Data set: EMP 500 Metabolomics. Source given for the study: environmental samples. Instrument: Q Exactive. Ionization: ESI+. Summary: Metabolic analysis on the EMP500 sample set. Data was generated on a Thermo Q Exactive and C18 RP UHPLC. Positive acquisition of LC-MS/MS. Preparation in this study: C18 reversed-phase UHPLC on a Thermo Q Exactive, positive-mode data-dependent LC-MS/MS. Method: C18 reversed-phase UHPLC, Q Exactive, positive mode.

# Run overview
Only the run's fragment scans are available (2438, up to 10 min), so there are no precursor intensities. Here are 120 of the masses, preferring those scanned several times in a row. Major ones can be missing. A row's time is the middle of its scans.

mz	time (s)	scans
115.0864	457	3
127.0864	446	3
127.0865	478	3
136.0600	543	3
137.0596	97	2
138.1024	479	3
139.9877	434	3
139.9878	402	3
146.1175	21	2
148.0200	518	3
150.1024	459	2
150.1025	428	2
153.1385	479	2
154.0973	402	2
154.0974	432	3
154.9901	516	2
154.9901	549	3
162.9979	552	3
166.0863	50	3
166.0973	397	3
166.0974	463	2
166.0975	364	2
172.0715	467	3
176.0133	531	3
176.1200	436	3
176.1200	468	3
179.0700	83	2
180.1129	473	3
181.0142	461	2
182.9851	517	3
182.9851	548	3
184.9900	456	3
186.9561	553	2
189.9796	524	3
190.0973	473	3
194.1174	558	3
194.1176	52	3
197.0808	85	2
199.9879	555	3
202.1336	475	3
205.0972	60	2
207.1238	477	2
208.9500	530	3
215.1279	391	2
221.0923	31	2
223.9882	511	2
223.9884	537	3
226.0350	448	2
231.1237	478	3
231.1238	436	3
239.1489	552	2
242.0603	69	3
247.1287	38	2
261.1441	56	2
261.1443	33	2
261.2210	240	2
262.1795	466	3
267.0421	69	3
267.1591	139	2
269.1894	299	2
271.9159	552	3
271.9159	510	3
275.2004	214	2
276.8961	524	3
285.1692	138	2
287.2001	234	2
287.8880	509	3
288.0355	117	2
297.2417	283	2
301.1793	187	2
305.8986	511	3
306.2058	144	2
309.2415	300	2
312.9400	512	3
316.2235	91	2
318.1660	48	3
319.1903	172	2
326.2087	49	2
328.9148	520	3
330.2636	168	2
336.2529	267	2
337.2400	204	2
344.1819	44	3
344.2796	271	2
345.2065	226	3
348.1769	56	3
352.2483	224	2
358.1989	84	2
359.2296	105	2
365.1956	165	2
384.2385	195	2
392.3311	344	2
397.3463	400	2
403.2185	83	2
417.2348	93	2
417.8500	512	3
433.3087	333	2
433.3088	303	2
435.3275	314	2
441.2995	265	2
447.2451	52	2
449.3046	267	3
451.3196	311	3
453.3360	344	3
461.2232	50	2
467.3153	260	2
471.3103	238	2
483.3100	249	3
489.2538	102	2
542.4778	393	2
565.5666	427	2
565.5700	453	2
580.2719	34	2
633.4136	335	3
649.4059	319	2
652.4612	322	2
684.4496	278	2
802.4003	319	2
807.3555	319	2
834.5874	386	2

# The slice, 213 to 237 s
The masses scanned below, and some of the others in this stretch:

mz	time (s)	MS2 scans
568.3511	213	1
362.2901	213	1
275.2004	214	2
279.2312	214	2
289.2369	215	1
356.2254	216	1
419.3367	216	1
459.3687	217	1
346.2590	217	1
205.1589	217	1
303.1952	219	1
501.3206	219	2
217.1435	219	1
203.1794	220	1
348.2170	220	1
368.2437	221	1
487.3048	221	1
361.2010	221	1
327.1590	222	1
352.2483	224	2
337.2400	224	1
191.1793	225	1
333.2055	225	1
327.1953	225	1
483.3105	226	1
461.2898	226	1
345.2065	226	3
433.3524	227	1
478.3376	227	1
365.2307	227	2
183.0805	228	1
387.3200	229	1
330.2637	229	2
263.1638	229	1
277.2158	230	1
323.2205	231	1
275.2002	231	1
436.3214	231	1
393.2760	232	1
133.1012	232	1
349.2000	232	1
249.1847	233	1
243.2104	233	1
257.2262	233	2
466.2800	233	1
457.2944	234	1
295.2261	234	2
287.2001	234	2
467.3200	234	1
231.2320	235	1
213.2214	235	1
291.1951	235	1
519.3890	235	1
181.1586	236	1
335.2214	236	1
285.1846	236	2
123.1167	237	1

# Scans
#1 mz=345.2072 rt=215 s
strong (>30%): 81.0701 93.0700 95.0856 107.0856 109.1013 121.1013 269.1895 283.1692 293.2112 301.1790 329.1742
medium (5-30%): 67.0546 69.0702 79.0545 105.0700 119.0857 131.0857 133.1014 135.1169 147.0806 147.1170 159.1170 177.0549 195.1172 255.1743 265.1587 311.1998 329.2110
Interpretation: C21H29O4+; most likely C21H28O4 as [M+H]+. No structure assigned. A better scan would help confirm this.
Peak assignments:
329.1742: C20H25O4+ (loss of CH4)
301.1790: C19H25O3+ (loss of C2H4O)
283.1692: C19H23O2+ (loss of C2H6O2)
269.1895: C19H25O+ (loss of C2H4O3)
265.1587: C19H21O+
255.1743: C18H23O+ (loss of C3H6O3)
195.1172: C15H15+
177.0549: C10H9O3+
147.0806: C10H11O+
131.0857: C10H11+
119.0857: C9H11+
109.1013: C8H13+
107.0856: C8H11+
105.0700: C8H9+
95.0856: C7H11+
93.0700: C7H9+
81.0701: C6H9+
79.0545: C6H7+
69.0702: C5H9+
67.0546: C5H7+

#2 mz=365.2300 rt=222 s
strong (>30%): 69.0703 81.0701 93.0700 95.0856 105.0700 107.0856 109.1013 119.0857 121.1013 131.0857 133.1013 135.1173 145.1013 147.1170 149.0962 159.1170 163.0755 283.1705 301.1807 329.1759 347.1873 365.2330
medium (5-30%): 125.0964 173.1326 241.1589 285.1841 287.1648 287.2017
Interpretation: Best ion formula, uncertain: C21H33O5+.
Peak assignments:
365.2330: C21H33O5+ (precursor)
301.1807: C19H25O3+
287.2017: C19H27O2+ (loss of C2H6O3)
287.1648: C18H23O3+
285.1841: C19H25O2+
283.1705: C19H23O2+
173.1326: C13H17+
163.0755: C10H11O2+
149.0962: C10H13O+
131.0857: C10H11+
125.0964: C8H13O+
119.0857: C9H11+
109.1013: C8H13+
107.0856: C8H11+
105.0700: C8H9+
95.0856: C7H11+
93.0700: C7H9+
81.0701: C6H9+
69.0703: C5H9+

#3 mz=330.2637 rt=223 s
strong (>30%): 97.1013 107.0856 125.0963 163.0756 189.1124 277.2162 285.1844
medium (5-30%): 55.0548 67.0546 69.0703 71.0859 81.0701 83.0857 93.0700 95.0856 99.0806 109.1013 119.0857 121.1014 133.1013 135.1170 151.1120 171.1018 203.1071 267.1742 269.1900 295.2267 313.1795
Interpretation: C18H36NO4+; most likely C18H32O4 as [M+NH4]+. No structure assigned. Class: Fatty Acyls.
Peak assignments:
295.2267: C18H31O3+ (loss of H2O + NH3)
277.2162: C18H29O2+ (loss of 2 H2O + NH3)
189.1124: C9H17O4+
171.1018: C9H15O3+
163.0756: C10H11O2+
151.1120: C10H15O+
125.0963: C8H13O+
119.0857: C9H11+
109.1013: C8H13+
107.0856: C8H11+
99.0806: C6H11O+
97.1013: C7H13+
95.0856: C7H11+
93.0700: C7H9+
83.0857: C6H11+
81.0701: C6H9+
71.0859: C5H11+
69.0703: C5H9+
67.0546: C5H7+
55.0548: C4H7+

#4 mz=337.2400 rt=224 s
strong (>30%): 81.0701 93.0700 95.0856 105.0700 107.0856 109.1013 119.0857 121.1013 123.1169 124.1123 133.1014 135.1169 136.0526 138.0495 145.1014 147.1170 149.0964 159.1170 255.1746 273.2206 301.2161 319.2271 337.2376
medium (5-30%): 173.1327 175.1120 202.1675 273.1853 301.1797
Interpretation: Fragments with one fitting formula: 173.1327 C13H17+, 124.1123 C8H14N+, 123.1169 C9H15+, 119.0857 C9H11+, 109.1013 C8H13+, 107.0856 C8H11+, 105.0700 C8H9+, 95.0856 C7H11+, 93.0700 C7H9+, 81.0701 C6H9+.

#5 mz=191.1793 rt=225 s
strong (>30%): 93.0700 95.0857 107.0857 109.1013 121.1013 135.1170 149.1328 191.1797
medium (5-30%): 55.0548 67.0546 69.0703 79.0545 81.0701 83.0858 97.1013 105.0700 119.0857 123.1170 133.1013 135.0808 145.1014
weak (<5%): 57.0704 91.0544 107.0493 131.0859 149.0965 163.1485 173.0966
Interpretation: The ion is C14H23+.
Peak assignments:
191.1797: C14H23+ (precursor)
163.1485: C12H19+ (loss of C2H4)
149.1328: C11H17+ (loss of C3H6)
123.1170: C9H15+ (loss of C5H8)
119.0857: C9H11+ (loss of C5H12)
109.1013: C8H13+ (loss of C6H10)
107.0857: C8H11+ (loss of C6H12)
105.0700: C8H9+ (loss of C6H14)
97.1013: C7H13+ (loss of C7H10)
95.0857: C7H11+ (loss of C7H12)
93.0700: C7H9+ (loss of C7H14)
91.0544: C7H7+
83.0858: C6H11+
81.0701: C6H9+
79.0545: C6H7+
69.0703: C5H9+
67.0546: C5H7+
57.0704: C4H9+
55.0548: C4H7+

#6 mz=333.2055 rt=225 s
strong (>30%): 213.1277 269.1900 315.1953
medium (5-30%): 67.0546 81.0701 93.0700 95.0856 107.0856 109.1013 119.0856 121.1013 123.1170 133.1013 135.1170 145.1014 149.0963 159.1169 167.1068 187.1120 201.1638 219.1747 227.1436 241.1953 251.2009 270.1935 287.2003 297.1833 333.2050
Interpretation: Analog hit: 12,15-dihydroxy-7-methyl-8-oxabicyclo[11.3.0]hexadeca-2,10-dien-9-one | CC1CCCC=CC2CC(O)CC2C(O)C=CC(=O)O1 | [M+H-H2O]+ | delta +70.0419 | +C4H6O. Ion formula C20H29O4+. The scaffold is a hypothesis.
Peak assignments:
333.2050: C20H29O4+ (precursor)
315.1953: C20H27O3+ (loss of H2O)
287.2003: C19H27O2+ (loss of CH2O2)
269.1900: C19H25O+ (loss of CH2O2 + H2O)
227.1436: C16H19O+
219.1747: C15H23O+
213.1277: C15H17O+
187.1120: C13H15O+
149.0963: C10H13O+
123.1170: C9H15+
119.0856: C9H11+
109.1013: C8H13+
107.0856: C8H11+
95.0856: C7H11+
93.0700: C7H9+
81.0701: C6H9+
67.0546: C5H7+

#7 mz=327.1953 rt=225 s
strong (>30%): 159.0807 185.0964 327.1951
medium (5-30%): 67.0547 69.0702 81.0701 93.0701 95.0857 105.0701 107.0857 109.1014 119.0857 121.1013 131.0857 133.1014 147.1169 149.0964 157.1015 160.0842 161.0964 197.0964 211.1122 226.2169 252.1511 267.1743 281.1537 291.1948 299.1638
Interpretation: The ion is C21H27O3+.
Peak assignments:
327.1951: C21H27O3+ (precursor)
299.1638: C19H23O3+ (loss of C2H4)
281.1537: C19H21O2+ (loss of C2H6O)
267.1743: C19H23O+ (loss of C2H4O2)
252.1511: C18H20O+•
211.1122: C15H15O+
197.0964: C14H13O+
185.0964: C13H13O+
161.0964: C11H13O+
159.0807: C11H11O+
157.1015: C12H13+
149.0964: C10H13O+
131.0857: C10H11+
119.0857: C9H11+
109.1014: C8H13+
107.0857: C8H11+
105.0701: C8H9+
95.0857: C7H11+
93.0701: C7H9+
81.0701: C6H9+
69.0702: C5H9+
67.0547: C5H7+

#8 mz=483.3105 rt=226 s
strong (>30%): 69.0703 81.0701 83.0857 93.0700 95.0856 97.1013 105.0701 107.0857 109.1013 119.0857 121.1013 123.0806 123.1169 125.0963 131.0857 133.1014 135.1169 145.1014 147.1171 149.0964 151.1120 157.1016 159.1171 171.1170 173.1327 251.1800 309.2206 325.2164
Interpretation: Best ion formula, uncertain: C28H44NaO5+. This ion alone may not settle the call.
Peak assignments:
325.2164: C22H29O2+
251.1800: C19H23+
173.1327: C13H17+
171.1170: C13H15+
157.1016: C12H13+
151.1120: C10H15O+
149.0964: C10H13O+
131.0857: C10H11+
125.0963: C8H13O+
123.1169: C9H15+
123.0806: C8H11O+
119.0857: C9H11+
109.1013: C8H13+
107.0857: C8H11+
105.0701: C8H9+
97.1013: C7H13+
95.0856: C7H11+
93.0700: C7H9+
83.0857: C6H11+
81.0701: C6H9+
69.0703: C5H9+

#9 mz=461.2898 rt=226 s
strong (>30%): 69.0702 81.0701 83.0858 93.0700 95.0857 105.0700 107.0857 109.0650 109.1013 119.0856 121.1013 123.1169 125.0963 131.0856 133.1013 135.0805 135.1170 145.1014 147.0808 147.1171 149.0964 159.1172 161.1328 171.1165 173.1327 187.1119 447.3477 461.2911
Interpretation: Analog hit: Alisol C monoacetate | CC(=O)OC(CC(C)C1=C2CC(O)C3C4(C)CCC(=O)C(C)(C)C4CCC3(C)C2(C)CC1=O)C1OC1(C)C | [M+H]+ | delta -68.0626 | -C5H8. Ion C27H41O6+, neutral C27H40O6. Reads as a prenyl unit removed. The scaffold is a hypothesis.
Peak assignments:
461.2911: C27H41O6+ (precursor)
187.1119: C13H15O+
173.1327: C13H17+
171.1165: C13H15+
161.1328: C12H17+
149.0964: C10H13O+
147.0808: C10H11O+
135.0805: C9H11O+
131.0856: C10H11+
123.1169: C9H15+
119.0856: C9H11+
109.1013: C8H13+
109.0650: C7H9O+
107.0857: C8H11+
105.0700: C8H9+
95.0857: C7H11+
93.0700: C7H9+
81.0701: C6H9+
69.0702: C5H9+

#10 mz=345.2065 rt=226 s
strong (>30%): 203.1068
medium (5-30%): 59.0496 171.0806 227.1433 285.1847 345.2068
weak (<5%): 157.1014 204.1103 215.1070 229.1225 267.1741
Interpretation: The ion is C21H29O4+. Class: Prenol lipids.
Peak assignments:
345.2068: C21H29O4+ (precursor)
285.1847: C19H25O2+ (loss of C2H4O2)
227.1433: C16H19O+
215.1070: C14H15O2+
203.1068: C13H15O2+
171.0806: C12H11O+
59.0496: C3H7O+

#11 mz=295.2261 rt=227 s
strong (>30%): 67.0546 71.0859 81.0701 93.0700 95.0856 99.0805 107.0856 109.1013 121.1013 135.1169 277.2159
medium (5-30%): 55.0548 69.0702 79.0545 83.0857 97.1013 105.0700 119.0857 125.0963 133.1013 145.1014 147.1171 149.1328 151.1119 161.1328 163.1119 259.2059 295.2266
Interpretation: Appears at about the same time as scan 3, and the two masses fit one molecule, C18H32O4, as [M+NH4]+ there and [M+H-H2O]+ here. That would make the ion C18H31O3+.
Peak assignments:
295.2266: C18H31O3+ (precursor)
277.2159: C18H29O2+ (loss of H2O)
259.2059: C18H27O+ (loss of 2 H2O)
163.1119: C11H15O+
161.1328: C12H17+
151.1119: C10H15O+
149.1328: C11H17+
125.0963: C8H13O+
119.0857: C9H11+
109.1013: C8H13+
107.0856: C8H11+
105.0700: C8H9+
99.0805: C6H11O+
97.1013: C7H13+
95.0856: C7H11+
93.0700: C7H9+
83.0857: C6H11+
81.0701: C6H9+
79.0545: C6H7+
71.0859: C5H11+
69.0702: C5H9+
67.0546: C5H7+
55.0548: C4H7+

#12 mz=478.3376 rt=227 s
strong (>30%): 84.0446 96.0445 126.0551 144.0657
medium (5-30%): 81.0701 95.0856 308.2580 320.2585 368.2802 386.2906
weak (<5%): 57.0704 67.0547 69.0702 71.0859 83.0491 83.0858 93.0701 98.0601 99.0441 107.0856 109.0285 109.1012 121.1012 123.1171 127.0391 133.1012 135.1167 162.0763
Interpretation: Best ion formula, uncertain: C24H48NO8+.
Peak assignments:
386.2906: C21H40NO5+ (loss of C3H8O3)
368.2802: C21H38NO4+
144.0657: C6H10NO3+
126.0551: C6H8NO2+
98.0601: C5H8NO+
96.0445: C5H6NO+
95.0856: C7H11+
84.0446: C4H6NO+
81.0701: C6H9+

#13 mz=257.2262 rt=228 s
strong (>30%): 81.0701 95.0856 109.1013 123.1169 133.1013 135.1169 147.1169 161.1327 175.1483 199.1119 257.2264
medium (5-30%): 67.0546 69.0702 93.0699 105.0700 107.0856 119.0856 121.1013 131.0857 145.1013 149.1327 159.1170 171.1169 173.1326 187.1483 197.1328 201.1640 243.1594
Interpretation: The ion is C19H29+.
Peak assignments:
257.2264: C19H29+ (precursor)
201.1640: C15H21+ (loss of C4H8)
187.1483: C14H19+ (loss of C5H10)
175.1483: C13H19+ (loss of C6H10)
173.1326: C13H17+ (loss of C6H12)
171.1169: C13H15+ (loss of C6H14)
161.1327: C12H17+ (loss of C7H12)
149.1327: C11H17+
131.0857: C10H11+
123.1169: C9H15+
119.0856: C9H11+
109.1013: C8H13+
107.0856: C8H11+
105.0700: C8H9+
95.0856: C7H11+
93.0699: C7H9+
81.0701: C6H9+
69.0702: C5H9+
67.0546: C5H7+

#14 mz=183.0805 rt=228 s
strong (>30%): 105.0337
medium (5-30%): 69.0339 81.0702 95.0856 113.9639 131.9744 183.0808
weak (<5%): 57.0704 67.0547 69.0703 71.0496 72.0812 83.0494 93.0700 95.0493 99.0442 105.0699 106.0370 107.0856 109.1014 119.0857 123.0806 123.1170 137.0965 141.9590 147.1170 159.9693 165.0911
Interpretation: C13H10O, seen as [M+H]+; assigned to Benzophenone, O=C(c1ccccc1)c1ccccc1. Class: Benzene and substituted derivatives.
Ranked candidates for C13H10O [M+H]+:
Benzophenone, O=C(c1ccccc1)c1ccccc1: 0.91
none of these: 0.09
Peak assignments:
183.0808: C13H11O+ (precursor)
105.0337: C7H5O+ benzoyl
95.0493: C6H7O+ (loss of C7H4)
69.0339: C4H5O+

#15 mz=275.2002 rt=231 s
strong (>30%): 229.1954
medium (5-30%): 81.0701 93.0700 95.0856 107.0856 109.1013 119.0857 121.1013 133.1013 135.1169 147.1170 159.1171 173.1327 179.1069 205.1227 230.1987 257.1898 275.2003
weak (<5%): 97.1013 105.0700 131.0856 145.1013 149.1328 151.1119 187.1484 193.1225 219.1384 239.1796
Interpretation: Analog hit: (5xi,9xi,13alpha)-Pimara-7,15-dien-18-oic acid | C=CC1(C)CCC2C(=CCC3C(C)(C(=O)O)CCCC23C)C1 | [M+H]+ | delta -28.0313 | -C2H4. That gives C18H26O2 ([M+H]+). The scaffold is a hypothesis.
Peak assignments:
275.2003: C18H27O2+ (precursor)
257.1898: C18H25O+ (loss of H2O)
239.1796: C18H23+ (loss of 2 H2O)
229.1954: C17H25+ (loss of CH2O2)
219.1384: C14H19O2+ (loss of C4H8)
193.1225: C12H17O2+ (loss of C6H10)
187.1484: C14H19+ (loss of C4H8O2)
179.1069: C11H15O2+ (loss of C7H12)
173.1327: C13H17+
151.1119: C10H15O+
149.1328: C11H17+
131.0856: C10H11+
119.0857: C9H11+
109.1013: C8H13+
107.0856: C8H11+
105.0700: C8H9+
97.1013: C7H13+
95.0856: C7H11+
93.0700: C7H9+
81.0701: C6H9+

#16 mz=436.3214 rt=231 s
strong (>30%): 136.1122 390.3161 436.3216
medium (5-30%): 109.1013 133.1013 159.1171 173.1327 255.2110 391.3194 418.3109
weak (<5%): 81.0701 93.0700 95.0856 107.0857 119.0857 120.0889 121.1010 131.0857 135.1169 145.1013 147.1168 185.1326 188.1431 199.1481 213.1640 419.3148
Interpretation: The ion is C29H42NO2+. Class: Prenol lipids.
Peak assignments:
436.3216: C29H42NO2+ (precursor)
418.3109: C29H40NO+ (loss of H2O)
390.3161: C28H40N+ (loss of CH2O2)
255.2110: C19H27+
188.1431: C13H18N+
185.1326: C14H17+
173.1327: C13H17+
136.1122: C9H14N+
131.0857: C10H11+
119.0857: C9H11+
109.1013: C8H13+
95.0856: C7H11+

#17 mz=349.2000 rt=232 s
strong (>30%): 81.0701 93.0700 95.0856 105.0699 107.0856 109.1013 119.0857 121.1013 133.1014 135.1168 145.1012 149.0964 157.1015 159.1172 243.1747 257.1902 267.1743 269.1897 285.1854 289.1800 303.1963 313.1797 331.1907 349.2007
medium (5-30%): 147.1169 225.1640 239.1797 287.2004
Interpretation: C20H29O5+; most likely C20H28O5 as [M+H]+. No structure assigned.
Peak assignments:
349.2007: C20H29O5+ (precursor)
331.1907: C20H27O4+ (loss of H2O)
313.1797: C20H25O3+ (loss of 2 H2O)
303.1963: C19H27O3+ (loss of CH2O2)
289.1800: C18H25O3+ (loss of C2H4O2)
287.2004: C19H27O2+ (loss of CH2O3)
285.1854: C19H25O2+ (loss of CH2O2 + H2O)
269.1897: C19H25O+ (loss of CH4O4)
267.1743: C19H23O+
257.1902: C18H25O+ (loss of C2H4O4)
243.1747: C17H23O+
239.1797: C18H23+
225.1640: C17H21+
157.1015: C12H13+
149.0964: C10H13O+
119.0857: C9H11+
109.1013: C8H13+
107.0856: C8H11+
105.0699: C8H9+
95.0856: C7H11+
93.0700: C7H9+
81.0701: C6H9+

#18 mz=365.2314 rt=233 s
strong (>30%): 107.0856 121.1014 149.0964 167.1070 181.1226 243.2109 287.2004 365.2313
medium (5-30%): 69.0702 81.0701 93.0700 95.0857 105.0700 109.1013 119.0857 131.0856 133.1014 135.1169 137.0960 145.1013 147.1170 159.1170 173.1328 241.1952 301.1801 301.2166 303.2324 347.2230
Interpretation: C21H33O5+; most likely C21H32O5 as [M+H]+. No structure assigned.
Peak assignments:
365.2313: C21H33O5+ (precursor)
347.2230: C21H31O4+ (loss of H2O)
303.2324: C20H31O2+ (loss of CH2O3)
301.2166: C20H29O2+ (loss of CH2O2 + H2O)
301.1801: C19H25O3+
287.2004: C19H27O2+ (loss of C2H6O3)
243.2109: C18H27+
241.1952: C18H25+
181.1226: C11H17O2+
173.1328: C13H17+
167.1070: C10H15O2+
149.0964: C10H13O+
137.0960: C9H13O+
131.0856: C10H11+
119.0857: C9H11+
109.1013: C8H13+
107.0856: C8H11+
105.0700: C8H9+
95.0857: C7H11+
93.0700: C7H9+
81.0701: C6H9+
69.0702: C5H9+

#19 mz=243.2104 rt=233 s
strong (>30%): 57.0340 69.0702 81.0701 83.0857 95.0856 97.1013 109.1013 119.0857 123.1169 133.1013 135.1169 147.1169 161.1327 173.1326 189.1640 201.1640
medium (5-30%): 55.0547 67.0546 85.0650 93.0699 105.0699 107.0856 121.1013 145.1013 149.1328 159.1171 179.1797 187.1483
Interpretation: Neutral losses: C3H6 to 201.1640, C4H8 to 187.1483. Formula candidates: C18H27+, score 0.79. Under C18H27+: peaks explained: 201.1640 C15H21+, 189.1640 C14H21+, 187.1483 C14H19+, 179.1797 C13H23+, 173.1326 C13H17+, 161.1327 C12H17+, 149.1328 C11H17+, 123.1169 C9H15+, 119.0857 C9H11+, 109.1013 C8H13+, 107.0856 C8H11+, 105.0699 C8H9+, 97.1013 C7H13+, 95.0856 C7H11+, 93.0699 C7H9+, 83.0857 C6H11+, 81.0701 C6H9+, 69.0702 C5H9+, 67.0546 C5H7+, 55.0547 C4H7+.

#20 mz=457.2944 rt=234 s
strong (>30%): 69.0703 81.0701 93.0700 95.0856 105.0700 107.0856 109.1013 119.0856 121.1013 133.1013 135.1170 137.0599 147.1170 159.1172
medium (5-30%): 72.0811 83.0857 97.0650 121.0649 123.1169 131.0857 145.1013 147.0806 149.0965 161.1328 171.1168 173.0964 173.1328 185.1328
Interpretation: The ion is C28H41O5+.
Peak assignments:
185.1328: C14H17+
173.1328: C13H17+
173.0964: C12H13O+
171.1168: C13H15+
161.1328: C12H17+
149.0965: C10H13O+
147.0806: C10H11O+
137.0599: C8H9O2+
131.0857: C10H11+
123.1169: C9H15+
121.0649: C8H9O+
119.0856: C9H11+
109.1013: C8H13+
107.0856: C8H11+
105.0700: C8H9+
97.0650: C6H9O+
95.0856: C7H11+
93.0700: C7H9+
83.0857: C6H11+
81.0701: C6H9+
69.0703: C5H9+

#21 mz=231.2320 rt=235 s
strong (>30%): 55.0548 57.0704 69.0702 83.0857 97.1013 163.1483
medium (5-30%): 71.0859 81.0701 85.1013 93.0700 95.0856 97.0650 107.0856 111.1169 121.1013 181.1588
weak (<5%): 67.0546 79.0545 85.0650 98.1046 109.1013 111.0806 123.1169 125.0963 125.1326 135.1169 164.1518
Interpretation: C14H31O2+; most likely C14H30O2 as [M+H]+. No structure assigned.
Peak assignments:
125.1326: C9H17+
111.1169: C8H15+
109.1013: C8H13+
97.1013: C7H13+
95.0856: C7H11+
85.1013: C6H13+
83.0857: C6H11+
81.0701: C6H9+
71.0859: C5H11+
69.0702: C5H9+
67.0546: C5H7+
57.0704: C4H9+
55.0548: C4H7+

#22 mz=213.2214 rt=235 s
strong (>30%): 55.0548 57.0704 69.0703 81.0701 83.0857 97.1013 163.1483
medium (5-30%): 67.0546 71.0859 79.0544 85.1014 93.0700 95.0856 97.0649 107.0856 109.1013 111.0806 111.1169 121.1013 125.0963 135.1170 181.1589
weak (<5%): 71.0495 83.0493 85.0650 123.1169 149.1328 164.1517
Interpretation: Appears at about the same time as scan 21, and together they fit one molecule, C14H30O2, as [M+H]+ there and [M+H-H2O]+ here. The ion is then C14H29O+.
Peak assignments:
111.1169: C8H15+
109.1013: C8H13+
97.1013: C7H13+
95.0856: C7H11+
85.1014: C6H13+
85.0650: C5H9O+
83.0857: C6H11+
81.0701: C6H9+
71.0859: C5H11+
69.0703: C5H9+
67.0546: C5H7+
57.0704: C4H9+
55.0548: C4H7+

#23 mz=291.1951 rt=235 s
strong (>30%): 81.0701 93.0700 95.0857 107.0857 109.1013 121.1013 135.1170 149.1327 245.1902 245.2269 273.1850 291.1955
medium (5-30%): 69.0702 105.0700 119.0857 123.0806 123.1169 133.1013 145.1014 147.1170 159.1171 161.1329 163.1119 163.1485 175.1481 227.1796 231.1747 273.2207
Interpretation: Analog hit: FA 18:3;O | [M+H-H2O]+ | delta +13.9793 | +O -H2. That gives C18H27O3+. The scaffold is a hypothesis.
Peak assignments:
291.1955: C18H27O3+ (precursor)
273.1850: C18H25O2+ (loss of H2O)
245.1902: C17H25O+ (loss of CH2O2)
231.1747: C16H23O+ (loss of C2H4O2)
175.1481: C13H19+
163.1485: C12H19+
163.1119: C11H15O+
161.1329: C12H17+
149.1327: C11H17+
123.1169: C9H15+
123.0806: C8H11O+
119.0857: C9H11+
109.1013: C8H13+
107.0857: C8H11+
105.0700: C8H9+
95.0857: C7H11+
93.0700: C7H9+
81.0701: C6H9+

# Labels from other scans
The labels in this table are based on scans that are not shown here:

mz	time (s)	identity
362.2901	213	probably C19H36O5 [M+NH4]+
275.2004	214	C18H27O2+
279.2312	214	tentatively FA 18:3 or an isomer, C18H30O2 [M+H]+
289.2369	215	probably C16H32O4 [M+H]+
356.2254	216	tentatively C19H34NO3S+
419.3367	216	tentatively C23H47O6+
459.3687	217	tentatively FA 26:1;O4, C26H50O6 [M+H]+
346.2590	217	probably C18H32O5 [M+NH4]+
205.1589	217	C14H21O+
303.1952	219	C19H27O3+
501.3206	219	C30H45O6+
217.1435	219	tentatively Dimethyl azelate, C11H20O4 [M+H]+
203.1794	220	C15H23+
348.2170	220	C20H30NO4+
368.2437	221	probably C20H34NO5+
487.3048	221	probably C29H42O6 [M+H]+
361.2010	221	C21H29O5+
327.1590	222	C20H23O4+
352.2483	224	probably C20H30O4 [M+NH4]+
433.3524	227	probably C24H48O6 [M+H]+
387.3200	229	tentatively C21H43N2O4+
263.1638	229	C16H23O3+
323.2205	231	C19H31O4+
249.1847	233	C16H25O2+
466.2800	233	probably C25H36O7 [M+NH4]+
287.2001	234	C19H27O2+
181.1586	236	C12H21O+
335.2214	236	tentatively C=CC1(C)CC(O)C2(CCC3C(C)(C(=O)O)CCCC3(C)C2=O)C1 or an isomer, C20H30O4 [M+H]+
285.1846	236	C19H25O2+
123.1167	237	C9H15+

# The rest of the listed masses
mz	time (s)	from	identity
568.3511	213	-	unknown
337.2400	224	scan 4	unknown
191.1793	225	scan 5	C14H23+
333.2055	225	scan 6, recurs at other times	C20H29O4+ (perhaps background, or a peak's tail)
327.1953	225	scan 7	C21H27O3+
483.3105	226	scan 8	tentatively C28H44NaO5+
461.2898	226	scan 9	probably C27H40O6 [M+H]+
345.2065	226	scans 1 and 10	probably C21H28O4 [M+H]+
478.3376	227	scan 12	tentatively C24H48NO8+
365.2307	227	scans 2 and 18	probably C21H32O5 [M+H]+
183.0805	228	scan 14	Benzophenone, C13H10O [M+H]+, usually a lab contaminant
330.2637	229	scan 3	probably C18H32O4 [M+NH4]+
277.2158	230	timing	probably [M+H-2H2O]+ of the molecule that gives 330.2637 (C18H32O4)
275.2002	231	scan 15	probably C18H26O2 [M+H]+
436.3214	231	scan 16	C29H42NO2+
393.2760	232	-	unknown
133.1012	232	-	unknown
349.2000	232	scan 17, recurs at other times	probably C20H28O5 [M+H]+ (perhaps background, or a peak's tail)
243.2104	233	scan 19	unknown
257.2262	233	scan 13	C19H29+
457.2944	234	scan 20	C28H41O5+
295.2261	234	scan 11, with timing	probably [M+H-H2O]+ of the molecule that gives 330.2637 (C18H32O4)
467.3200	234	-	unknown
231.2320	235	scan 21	probably C14H30O2 [M+H]+
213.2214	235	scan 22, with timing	probably [M+H-H2O]+ of the molecule that gives 231.2320 (C14H30O2)
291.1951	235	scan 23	C18H27O3+
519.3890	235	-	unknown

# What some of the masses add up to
- At 229 s, 3 masses probably come from one molecule, C18H32O4: 330.2637 [M+NH4]+, 295.2261 [M+H-H2O]+ and 277.2158 [M+H-2H2O]+.
- At 235 s, 2 masses probably come from one molecule, C14H30O2: 231.2320 [M+H]+ and 213.2214 [M+H-H2O]+.